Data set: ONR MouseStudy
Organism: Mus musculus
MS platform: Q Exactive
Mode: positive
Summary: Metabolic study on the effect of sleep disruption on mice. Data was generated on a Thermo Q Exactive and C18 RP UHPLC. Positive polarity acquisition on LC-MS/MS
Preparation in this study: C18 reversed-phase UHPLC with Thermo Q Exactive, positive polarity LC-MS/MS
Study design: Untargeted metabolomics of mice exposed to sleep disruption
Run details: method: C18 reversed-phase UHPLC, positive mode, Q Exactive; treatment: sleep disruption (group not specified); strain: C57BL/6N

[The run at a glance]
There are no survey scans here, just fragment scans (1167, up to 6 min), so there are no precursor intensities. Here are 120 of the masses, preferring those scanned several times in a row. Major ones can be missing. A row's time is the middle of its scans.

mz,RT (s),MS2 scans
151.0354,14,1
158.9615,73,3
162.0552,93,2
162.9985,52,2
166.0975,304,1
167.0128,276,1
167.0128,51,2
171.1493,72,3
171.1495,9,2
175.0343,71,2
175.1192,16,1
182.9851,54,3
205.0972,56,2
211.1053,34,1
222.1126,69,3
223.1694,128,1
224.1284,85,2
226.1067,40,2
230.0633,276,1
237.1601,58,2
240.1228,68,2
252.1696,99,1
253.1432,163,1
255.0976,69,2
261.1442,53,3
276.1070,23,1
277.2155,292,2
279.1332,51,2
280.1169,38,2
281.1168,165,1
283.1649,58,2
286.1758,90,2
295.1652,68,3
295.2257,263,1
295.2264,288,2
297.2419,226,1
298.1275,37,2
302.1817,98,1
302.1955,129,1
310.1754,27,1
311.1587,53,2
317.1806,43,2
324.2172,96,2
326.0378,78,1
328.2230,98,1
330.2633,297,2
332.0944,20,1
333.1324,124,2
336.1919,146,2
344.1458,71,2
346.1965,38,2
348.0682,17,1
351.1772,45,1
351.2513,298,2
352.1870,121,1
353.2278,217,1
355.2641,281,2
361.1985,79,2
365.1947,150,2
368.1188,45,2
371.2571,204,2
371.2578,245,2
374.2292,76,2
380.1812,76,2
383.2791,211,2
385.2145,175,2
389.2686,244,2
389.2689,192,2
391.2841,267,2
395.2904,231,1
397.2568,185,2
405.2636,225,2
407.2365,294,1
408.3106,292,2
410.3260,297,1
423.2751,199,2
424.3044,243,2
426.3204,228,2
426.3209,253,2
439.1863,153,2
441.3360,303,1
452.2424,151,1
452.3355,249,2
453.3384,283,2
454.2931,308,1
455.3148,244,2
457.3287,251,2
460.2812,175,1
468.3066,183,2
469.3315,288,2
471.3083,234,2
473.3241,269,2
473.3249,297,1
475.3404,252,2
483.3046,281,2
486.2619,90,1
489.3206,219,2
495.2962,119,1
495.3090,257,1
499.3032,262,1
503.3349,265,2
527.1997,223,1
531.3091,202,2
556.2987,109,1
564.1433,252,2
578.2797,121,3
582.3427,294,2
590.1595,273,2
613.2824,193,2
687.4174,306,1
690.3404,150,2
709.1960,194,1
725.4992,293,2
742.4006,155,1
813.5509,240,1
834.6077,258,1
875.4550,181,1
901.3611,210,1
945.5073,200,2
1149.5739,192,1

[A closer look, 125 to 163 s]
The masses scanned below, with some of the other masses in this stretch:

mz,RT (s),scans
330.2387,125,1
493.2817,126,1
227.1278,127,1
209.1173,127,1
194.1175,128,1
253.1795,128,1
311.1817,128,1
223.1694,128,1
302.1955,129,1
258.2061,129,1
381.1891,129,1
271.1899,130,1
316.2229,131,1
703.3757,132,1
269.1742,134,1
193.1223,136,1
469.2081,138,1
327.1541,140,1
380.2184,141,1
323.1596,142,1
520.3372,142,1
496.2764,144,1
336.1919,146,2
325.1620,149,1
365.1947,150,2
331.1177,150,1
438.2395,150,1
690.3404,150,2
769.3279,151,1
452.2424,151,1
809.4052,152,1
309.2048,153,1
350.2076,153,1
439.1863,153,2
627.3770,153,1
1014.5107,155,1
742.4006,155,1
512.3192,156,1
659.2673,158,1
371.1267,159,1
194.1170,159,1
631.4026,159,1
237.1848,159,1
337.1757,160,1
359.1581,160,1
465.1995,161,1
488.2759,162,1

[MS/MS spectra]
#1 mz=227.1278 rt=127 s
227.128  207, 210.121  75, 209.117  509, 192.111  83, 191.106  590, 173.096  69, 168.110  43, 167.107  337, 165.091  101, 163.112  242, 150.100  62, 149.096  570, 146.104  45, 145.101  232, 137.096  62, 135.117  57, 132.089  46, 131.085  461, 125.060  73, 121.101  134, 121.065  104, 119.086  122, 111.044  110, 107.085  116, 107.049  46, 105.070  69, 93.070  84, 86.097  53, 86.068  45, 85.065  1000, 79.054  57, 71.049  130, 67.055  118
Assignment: [M+H]+ of C12H18O4. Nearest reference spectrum 12-hydroxyjasmonic acid, O=C(O)CC1CCC(=O)C1CC=CCCO; the fit is partial, so an isomer is as likely.
Fragment ions:
227.128: C12H19O4+ precursor
209.117: C12H17O3+
191.106: C12H15O2+
173.096: C12H13O+
167.107: C10H15O2+
165.091: C10H13O2+
163.112: C11H15O+
149.096: C10H13O+
145.101: C11H13+
137.096: C9H13O+
131.085: C10H11+
125.060: C7H9O2+
119.086: C9H11+
111.044: C6H7O2+
105.070: C8H9+
93.070: C7H9+
85.065: C5H9O+
79.054: C6H7+
71.049: C4H7O+
67.055: C5H7+

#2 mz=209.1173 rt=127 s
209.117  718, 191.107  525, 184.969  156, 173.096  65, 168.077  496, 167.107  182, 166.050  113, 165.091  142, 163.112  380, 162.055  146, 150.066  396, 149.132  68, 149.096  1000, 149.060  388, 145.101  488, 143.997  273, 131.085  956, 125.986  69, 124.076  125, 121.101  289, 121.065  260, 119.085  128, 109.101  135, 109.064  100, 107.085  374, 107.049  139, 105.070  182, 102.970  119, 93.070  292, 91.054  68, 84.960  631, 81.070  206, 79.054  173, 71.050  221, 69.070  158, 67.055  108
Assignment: Elutes with scan 1, and the two masses fit one molecule, C12H18O4, as [M+H]+ there and [M+H-H2O]+ here. The ion is then C12H17O3+.
Fragment ions:
209.117: C12H17O3+ precursor
191.107: C12H15O2+
173.096: C12H13O+
167.107: C10H15O2+
165.091: C10H13O2+
163.112: C11H15O+
149.096: C10H13O+
149.060: C9H9O2+
145.101: C11H13+
131.085: C10H11+
121.101: C9H13+
121.065: C8H9O+
119.085: C9H11+
109.101: C8H13+
109.064: C7H9O+
107.085: C8H11+
107.049: C7H7O+
105.070: C8H9+
93.070: C7H9+
91.054: C7H7+
81.070: C6H9+
79.054: C6H7+
71.050: C4H7O+
69.070: C5H9+
67.055: C5H7+
Candidates, with the chance of each:
12-hydroxyjasmonic acid, O=C(O)CC1CCC(=O)C1CC=CCCO as [M+H-H2O]+ 8%
4'-hydroxyjasmonic acid, CC(O)C=CCC1C(=O)CCC1CC(=O)O as [M+H-H2O]+ 4%
2-[4-oxo-5-[(Z)-pent-2-enyl]cyclopent-2-en-1-yl]acetic acid, CCC=CCC1C(=O)C=CC1CC(=O)O as [M+H]+ 4%
none of these 84%

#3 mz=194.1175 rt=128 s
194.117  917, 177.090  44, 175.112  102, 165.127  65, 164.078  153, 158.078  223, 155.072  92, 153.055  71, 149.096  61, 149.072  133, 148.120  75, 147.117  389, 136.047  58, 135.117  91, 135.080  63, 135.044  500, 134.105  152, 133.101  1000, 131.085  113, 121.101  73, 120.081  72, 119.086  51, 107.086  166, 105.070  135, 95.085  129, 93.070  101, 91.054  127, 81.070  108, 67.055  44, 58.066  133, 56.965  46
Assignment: Ion formula C11H16NO2+; adduct and structure open. (p = 1.00).
Fragment ions:
194.117: C11H16NO2+ precursor
177.090: C11H13O2+
149.096: C10H13O+
135.117: C10H15+
135.080: C9H11O+
135.044: C8H7O2+
133.101: C10H13+
131.085: C10H11+
121.101: C9H13+
120.081: C8H10N+
119.086: C9H11+
107.086: C8H11+
105.070: C8H9+
95.085: C7H11+
93.070: C7H9+
91.054: C7H7+
81.070: C6H9+
67.055: C5H7+
58.066: C3H8N+

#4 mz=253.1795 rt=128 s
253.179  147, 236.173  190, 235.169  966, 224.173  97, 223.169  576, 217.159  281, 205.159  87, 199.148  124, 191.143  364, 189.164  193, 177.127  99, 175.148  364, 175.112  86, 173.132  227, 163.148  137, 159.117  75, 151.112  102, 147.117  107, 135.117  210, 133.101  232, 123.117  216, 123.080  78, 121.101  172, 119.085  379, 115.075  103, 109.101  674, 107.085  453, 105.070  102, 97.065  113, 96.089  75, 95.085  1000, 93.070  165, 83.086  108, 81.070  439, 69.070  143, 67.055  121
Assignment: Likely formula C15H24O3 ([M+H]+, ion C15H25O3+). (p = 0.88).
Fragment ions:
253.179: C15H25O3+ precursor
235.169: C15H23O2+
223.169: C14H23O2+
217.159: C15H21O+
205.159: C14H21O+
199.148: C15H19+
191.143: C13H19O+
189.164: C14H21+
177.127: C12H17O+
175.148: C13H19+
175.112: C12H15O+
173.132: C13H17+
163.148: C12H19+
159.117: C12H15+
151.112: C10H15O+
147.117: C11H15+
135.117: C10H15+
133.101: C10H13+
123.117: C9H15+
123.080: C8H11O+
121.101: C9H13+
119.085: C9H11+
115.075: C6H11O2+
109.101: C8H13+
107.085: C8H11+
105.070: C8H9+
97.065: C6H9O+
95.085: C7H11+
93.070: C7H9+
83.086: C6H11+
81.070: C6H9+
69.070: C5H9+
67.055: C5H7+

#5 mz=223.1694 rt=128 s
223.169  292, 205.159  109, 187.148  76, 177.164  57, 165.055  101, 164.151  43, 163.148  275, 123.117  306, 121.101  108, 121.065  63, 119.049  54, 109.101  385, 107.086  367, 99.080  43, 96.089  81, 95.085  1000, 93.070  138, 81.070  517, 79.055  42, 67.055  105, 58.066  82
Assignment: Ion formula C14H23O2+; adduct and structure open. (p = 0.99).
Fragment ions:
223.169: C14H23O2+ precursor
205.159: C14H21O+
187.148: C14H19+
177.164: C13H21+
163.148: C12H19+
123.117: C9H15+
121.101: C9H13+
121.065: C8H9O+
119.049: C8H7O+
109.101: C8H13+
107.086: C8H11+
99.080: C6H11O+
95.085: C7H11+
93.070: C7H9+
81.070: C6H9+
79.055: C6H7+
67.055: C5H7+

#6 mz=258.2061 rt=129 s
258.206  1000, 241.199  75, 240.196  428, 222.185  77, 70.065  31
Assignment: Likely formula C14H27NO3 ([M+H]+, ion C14H28NO3+). (p = 0.95).
Fragment ions:
258.206: C14H28NO3+ precursor
240.196: C14H26NO2+
222.185: C14H24NO+
70.065: C4H8N+
Candidates for C14H27NO3 [M+H]+, with the chance of each:
CC1NC(CCCCCCCC(=O)O)CCC1O 21%
none of these 79%

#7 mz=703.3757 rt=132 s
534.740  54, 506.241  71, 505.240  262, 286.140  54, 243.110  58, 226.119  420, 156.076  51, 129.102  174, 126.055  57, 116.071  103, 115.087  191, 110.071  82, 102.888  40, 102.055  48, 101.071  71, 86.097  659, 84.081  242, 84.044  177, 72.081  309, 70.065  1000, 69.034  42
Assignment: Fragments with one fitting formula: 129.102 C6H13N2O+, 126.055 C6H8NO2+, 116.071 C5H10NO2+, 115.087 C5H11N2O+, 110.071 C5H8N3+, 101.071 C4H9N2O+, 86.097 C5H12N+, 84.081 C5H10N+, 84.044 C4H6NO+, 72.081 C4H10N+, 70.065 C4H8N+. Commonly read as 86.097 (leucine or isoleucine immonium), 84.081 (lysine or pipecolate immonium), 84.044 (glutamate or glutamine fragment), though other structures fit.

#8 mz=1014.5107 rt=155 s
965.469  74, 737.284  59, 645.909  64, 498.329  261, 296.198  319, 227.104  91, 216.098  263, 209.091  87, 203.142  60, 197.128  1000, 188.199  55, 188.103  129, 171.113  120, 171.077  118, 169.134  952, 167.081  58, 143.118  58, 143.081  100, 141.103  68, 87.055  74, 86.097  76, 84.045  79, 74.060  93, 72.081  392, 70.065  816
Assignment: Fragments with one fitting formula: 171.077 C7H11N2O3+, 169.134 C9H17N2O+, 143.118 C7H15N2O+, 143.081 C6H11N2O2+, 141.103 C7H13N2O+, 87.055 C3H7N2O+, 86.097 C5H12N+, 84.045 C4H6NO+, 74.060 C3H8NO+, 72.081 C4H10N+, 70.065 C4H8N+. Commonly read as 70.065 (proline immonium), though other structures fit.

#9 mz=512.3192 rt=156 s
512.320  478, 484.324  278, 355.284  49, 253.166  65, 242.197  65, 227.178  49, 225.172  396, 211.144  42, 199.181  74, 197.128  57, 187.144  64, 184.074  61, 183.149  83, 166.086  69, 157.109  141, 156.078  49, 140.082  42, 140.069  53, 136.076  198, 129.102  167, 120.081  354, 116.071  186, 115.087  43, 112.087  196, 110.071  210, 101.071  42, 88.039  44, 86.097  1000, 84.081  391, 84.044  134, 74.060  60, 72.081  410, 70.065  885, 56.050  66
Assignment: Likely formula C27H45NO8 ([M+H]+, ion C27H46NO8+). A better scan would help confirm this. (p = 0.70).
Fragment ions:
512.320: C27H46NO8+ precursor
484.324: C26H46NO7+
355.284: C21H39O4+
253.166: C11H25O6+
166.086: C9H12NO2+
136.076: C8H10NO+
120.081: C8H10N+
116.071: C5H10NO2+
88.039: C3H6NO2+
86.097: C5H12N+
84.081: C5H10N+
84.044: C4H6NO+
74.060: C3H8NO+
72.081: C4H10N+
70.065: C4H8N+
56.050: C3H6N+
Candidates for C27H45NO8 [M+H]+, with the chance of each:
CC1OC(OC2CCC3(C)C(CCC4C3CCC3(C)C(CC[N+](=O)[O-])CCC43O)C2)C(O)C(O)C1O 27%
CC1OC(OC2CCC3(C)C(CCC4C3CCC3(C)C(C(C)[N+](=O)[O-])CCC43O)C2)C(O)C(O)C1O 11%
none of these 62%

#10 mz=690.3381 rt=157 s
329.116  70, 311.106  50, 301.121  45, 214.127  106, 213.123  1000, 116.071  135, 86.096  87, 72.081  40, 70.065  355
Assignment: Likely formula C30H51N5O11S ([M+H]+, ion C30H52N5O11S+). (p = 0.89).
Fragment ions:
213.123: C10H17N2O3+
116.071: C5H10NO2+
86.096: C5H12N+
72.081: C4H10N+
70.065: C4H8N+
Candidates for C30H51N5O11S [M+H]+, with the chance of each:
CSCCC(NCC(=O)C(O)C(O)C(O)CO)C(=O)NC(C)C(=O)NC(CC(C)C)C(=O)N1CCCC1C(=O)N1CCCC1C(=O)O (in silico) 20%
none of these 80%

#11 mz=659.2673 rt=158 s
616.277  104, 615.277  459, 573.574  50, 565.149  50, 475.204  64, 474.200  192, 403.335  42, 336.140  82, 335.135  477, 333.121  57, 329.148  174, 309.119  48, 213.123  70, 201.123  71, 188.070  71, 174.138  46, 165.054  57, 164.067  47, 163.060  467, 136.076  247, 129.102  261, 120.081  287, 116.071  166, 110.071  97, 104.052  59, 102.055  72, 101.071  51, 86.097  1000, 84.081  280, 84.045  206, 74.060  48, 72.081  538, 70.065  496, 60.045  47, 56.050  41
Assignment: Neutral losses: CO2 to 615.277. Fragments with one fitting formula: 120.081 C8H10N+, 116.071 C5H10NO2+, 110.071 C5H8N3+, 102.055 C4H8NO2+, 101.071 C4H9N2O+, 86.097 C5H12N+, 84.081 C5H10N+, 84.045 C4H6NO+, 72.081 C4H10N+, 70.065 C4H8N+. Commonly read as 120.081 (phenylalanine immonium), 86.097 (leucine or isoleucine immonium), 84.081 (lysine or pipecolate immonium), though other structures fit.

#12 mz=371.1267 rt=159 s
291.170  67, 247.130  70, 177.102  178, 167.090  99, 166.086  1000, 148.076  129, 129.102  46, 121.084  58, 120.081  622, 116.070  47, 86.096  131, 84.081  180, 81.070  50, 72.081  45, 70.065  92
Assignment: Ranked ion formulas (unconfirmed): C19H20ClN4O2+, score 0.50. Fragments with one fitting formula: 120.081 C8H10N+, 86.096 C5H12N+, 84.081 C5H10N+, 70.065 C4H8N+. Commonly read as 120.081 (phenylalanine immonium), 84.081 (lysine or pipecolate immonium), though other structures fit.

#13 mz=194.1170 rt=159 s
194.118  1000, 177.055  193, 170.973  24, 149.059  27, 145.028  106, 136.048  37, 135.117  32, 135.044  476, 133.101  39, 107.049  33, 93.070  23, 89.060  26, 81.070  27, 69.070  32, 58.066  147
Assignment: Best ion formula, uncertain: C11H16NO2+. (p = 0.79).
Fragment ions:
194.118: C11H16NO2+ precursor
149.059: C9H9O2+
135.117: C10H15+
135.044: C8H7O2+
133.101: C10H13+
107.049: C7H7O+
93.070: C7H9+
81.070: C6H9+
69.070: C5H9+
58.066: C3H8N+
Candidates for C11H16NO2 [M]+, with the chance of each:
(4-carboxyphenyl)methyl-trimethylazanium, C[N+](C)(C)Cc1ccc(C(=O)O)cc1 16%
none of these 84%

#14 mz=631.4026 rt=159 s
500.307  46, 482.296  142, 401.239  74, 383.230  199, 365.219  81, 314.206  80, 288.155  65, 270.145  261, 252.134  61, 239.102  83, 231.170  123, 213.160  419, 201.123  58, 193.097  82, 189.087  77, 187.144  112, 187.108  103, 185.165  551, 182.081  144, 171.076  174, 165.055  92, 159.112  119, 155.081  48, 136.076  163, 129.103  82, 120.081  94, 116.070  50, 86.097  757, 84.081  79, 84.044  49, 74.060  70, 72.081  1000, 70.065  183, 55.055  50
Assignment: [M+H]+ of C29H54N6O9; a weak lead is CC(C)CC(N)C(=O)NC(C(=O)NC(C(=O)NC(C(=O)NC(CO)C(=O)NC(CC(C)C)C(=O)O)C(C)C)C(C)O)C(C)C or something close to it. (p = 0.51).
Fragment ions:
500.307: C23H42N5O7+
482.296: C23H40N5O6+
401.239: C18H33N4O6+
383.230: C18H31N4O5+
288.155: C12H22N3O5+
270.145: C12H20N3O4+
252.134: C12H18N3O3+
239.102: C11H15N2O4+
231.170: C11H23N2O3+
213.160: C11H21N2O2+
201.123: C9H17N2O3+
193.097: C10H13N2O2+
189.087: C7H13N2O4+
187.144: C9H19N2O2+
187.108: C8H15N2O3+
185.165: C10H21N2O+
182.081: C9H12NO3+
171.076: C7H11N2O3+
165.055: C9H9O3+
159.112: C7H15N2O2+
155.081: C7H11N2O2+
136.076: C8H10NO+
129.103: C6H13N2O+
120.081: C8H10N+
116.070: C5H10NO2+
86.097: C5H12N+
84.081: C5H10N+
84.044: C4H6NO+
74.060: C3H8NO+
72.081: C4H10N+
70.065: C4H8N+
55.055: C4H7+

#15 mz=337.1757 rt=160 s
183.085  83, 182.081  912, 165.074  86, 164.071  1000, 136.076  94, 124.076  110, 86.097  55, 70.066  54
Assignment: Likely formula C17H24N2O5 ([M+H]+, ion C17H25N2O5+). A better scan would help confirm this. (p = 0.80).
Fragment ions:
182.081: C9H12NO3+
164.071: C9H10NO2+
136.076: C8H10NO+
124.076: C7H10NO+
86.097: C5H12N+
70.066: C4H8N+

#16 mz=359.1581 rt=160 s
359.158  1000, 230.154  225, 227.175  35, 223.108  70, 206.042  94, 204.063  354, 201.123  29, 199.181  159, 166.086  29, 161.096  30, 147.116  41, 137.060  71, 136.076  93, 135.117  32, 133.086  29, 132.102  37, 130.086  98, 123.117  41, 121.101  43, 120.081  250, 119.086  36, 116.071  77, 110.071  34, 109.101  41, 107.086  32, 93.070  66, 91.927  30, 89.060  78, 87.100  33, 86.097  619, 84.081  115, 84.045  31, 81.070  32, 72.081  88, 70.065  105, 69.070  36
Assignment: Elutes with scan 15, and the two masses fit one molecule, C17H24N2O5, as [M+H]+ there and [M+Na]+ here. So this ion is probably C17H24N2NaO5+.
Fragment ions:
359.158: C17H24N2NaO5+ precursor
230.154: C15H20NO+
223.108: C11H15N2O3+
206.042: C8H9NNaO4+
204.063: C9H11NNaO3+
201.123: C9H17N2O3+
166.086: C9H12NO2+
161.096: C11H13O+
147.116: C11H15+
137.060: C8H9O2+
136.076: C8H10NO+
135.117: C10H15+
132.102: C6H14NO2+
130.086: C6H12NO2+
123.117: C9H15+
121.101: C9H13+
120.081: C8H10N+
119.086: C9H11+
116.071: C5H10NO2+
109.101: C8H13+
107.086: C8H11+
93.070: C7H9+
86.097: C5H12N+
84.081: C5H10N+
84.045: C4H6NO+
81.070: C6H9+
72.081: C4H10N+
70.065: C4H8N+
69.070: C5H9+

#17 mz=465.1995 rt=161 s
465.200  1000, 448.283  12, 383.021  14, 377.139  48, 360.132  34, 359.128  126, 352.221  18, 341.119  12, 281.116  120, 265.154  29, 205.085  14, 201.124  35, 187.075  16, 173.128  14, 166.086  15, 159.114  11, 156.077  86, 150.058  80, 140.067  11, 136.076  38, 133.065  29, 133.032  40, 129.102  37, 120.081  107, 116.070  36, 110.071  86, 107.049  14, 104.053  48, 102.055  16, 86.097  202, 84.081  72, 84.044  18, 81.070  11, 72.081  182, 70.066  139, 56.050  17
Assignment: Best ion formula, uncertain: C24H30N2NaO6+. This ion alone may not settle the call. (p = 0.90).
Fragment ions:
465.200: C24H30N2NaO6+ precursor
377.139: C23H21O5+
359.128: C23H19O4+
341.119: C23H17O3+
281.116: C18H17O3+
265.154: C14H21N2O3+
205.085: C12H13O3+
187.075: C12H11O2+
173.128: C8H17N2O2+
166.086: C9H12NO2+
140.067: C5H11NNaO2+
136.076: C8H10NO+
133.065: C9H9O+
129.102: C6H13N2O+
120.081: C8H10N+
116.070: C5H10NO2+
107.049: C7H7O+
102.055: C4H8NO2+
86.097: C5H12N+
84.081: C5H10N+
84.044: C4H6NO+
81.070: C6H9+
72.081: C4H10N+
70.066: C4H8N+
56.050: C3H6N+

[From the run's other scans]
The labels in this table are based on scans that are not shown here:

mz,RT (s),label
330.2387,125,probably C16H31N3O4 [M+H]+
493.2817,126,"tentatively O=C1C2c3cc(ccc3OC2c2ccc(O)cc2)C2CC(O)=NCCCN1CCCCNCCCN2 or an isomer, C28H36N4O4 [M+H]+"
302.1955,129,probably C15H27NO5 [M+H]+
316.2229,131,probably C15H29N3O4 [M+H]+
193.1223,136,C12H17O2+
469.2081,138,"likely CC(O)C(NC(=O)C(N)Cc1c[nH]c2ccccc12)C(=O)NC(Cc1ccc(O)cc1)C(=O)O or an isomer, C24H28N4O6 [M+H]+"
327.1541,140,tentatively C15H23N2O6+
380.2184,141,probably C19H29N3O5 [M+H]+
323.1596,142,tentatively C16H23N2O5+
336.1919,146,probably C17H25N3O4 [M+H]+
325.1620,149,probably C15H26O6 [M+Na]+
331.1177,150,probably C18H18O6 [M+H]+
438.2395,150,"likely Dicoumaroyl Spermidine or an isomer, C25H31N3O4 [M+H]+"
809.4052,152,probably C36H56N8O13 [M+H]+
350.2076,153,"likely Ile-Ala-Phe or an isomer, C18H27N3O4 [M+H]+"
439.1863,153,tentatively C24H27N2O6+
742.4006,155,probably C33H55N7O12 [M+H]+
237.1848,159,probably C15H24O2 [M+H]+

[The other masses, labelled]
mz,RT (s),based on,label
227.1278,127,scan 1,"tentatively 12-hydroxyjasmonic acid or an isomer, C12H18O4 [M+H]+"
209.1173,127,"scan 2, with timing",probably [M+H-H2O]+ of the molecule that gives 227.1278 (tentatively 12-hydroxyjasmonic acid or an isomer)
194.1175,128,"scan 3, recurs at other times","C11H16NO2+ (perhaps background, or a peak's tail)"
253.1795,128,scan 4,probably C15H24O3 [M+H]+
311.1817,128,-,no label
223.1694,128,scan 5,C14H23O2+
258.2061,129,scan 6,probably C14H27NO3 [M+H]+
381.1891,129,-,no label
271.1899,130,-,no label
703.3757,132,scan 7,no label
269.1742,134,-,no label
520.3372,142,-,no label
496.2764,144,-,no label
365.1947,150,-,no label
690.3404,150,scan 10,probably C30H51N5O11S [M+H]+
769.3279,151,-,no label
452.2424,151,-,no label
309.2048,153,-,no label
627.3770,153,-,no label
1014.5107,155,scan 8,no label
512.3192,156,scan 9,probably C27H45NO8 [M+H]+
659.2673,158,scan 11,no label
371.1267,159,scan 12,no label
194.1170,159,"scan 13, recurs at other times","tentatively C11H16NO2+ (perhaps background, or a peak's tail)"
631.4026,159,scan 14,"tentatively CC(C)CC(N)C(=O)NC(C(=O)NC(C(=O)NC(C(=O)NC(CO)C(=O)NC(CC(C)C)C(=O)O)C(C)C)C(C)O)C(C)C or an isomer, C29H54N6O9 [M+H]+"
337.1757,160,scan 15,probably C17H24N2O5 [M+H]+
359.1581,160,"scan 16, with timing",probably [M+Na]+ of the molecule that gives 337.1757 (C17H24N2O5)
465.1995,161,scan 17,tentatively C24H30N2NaO6+
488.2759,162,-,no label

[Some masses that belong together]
- At 127 s, 2 masses probably come from one molecule, tentatively 12-hydroxyjasmonic acid or an isomer (C12H18O4): 227.1278 [M+H]+ and 209.1173 [M+H-H2O]+.
- At 160 s, 2 masses probably come from one molecule, C17H24N2O5: 337.1757 [M+H]+ and 359.1581 [M+Na]+.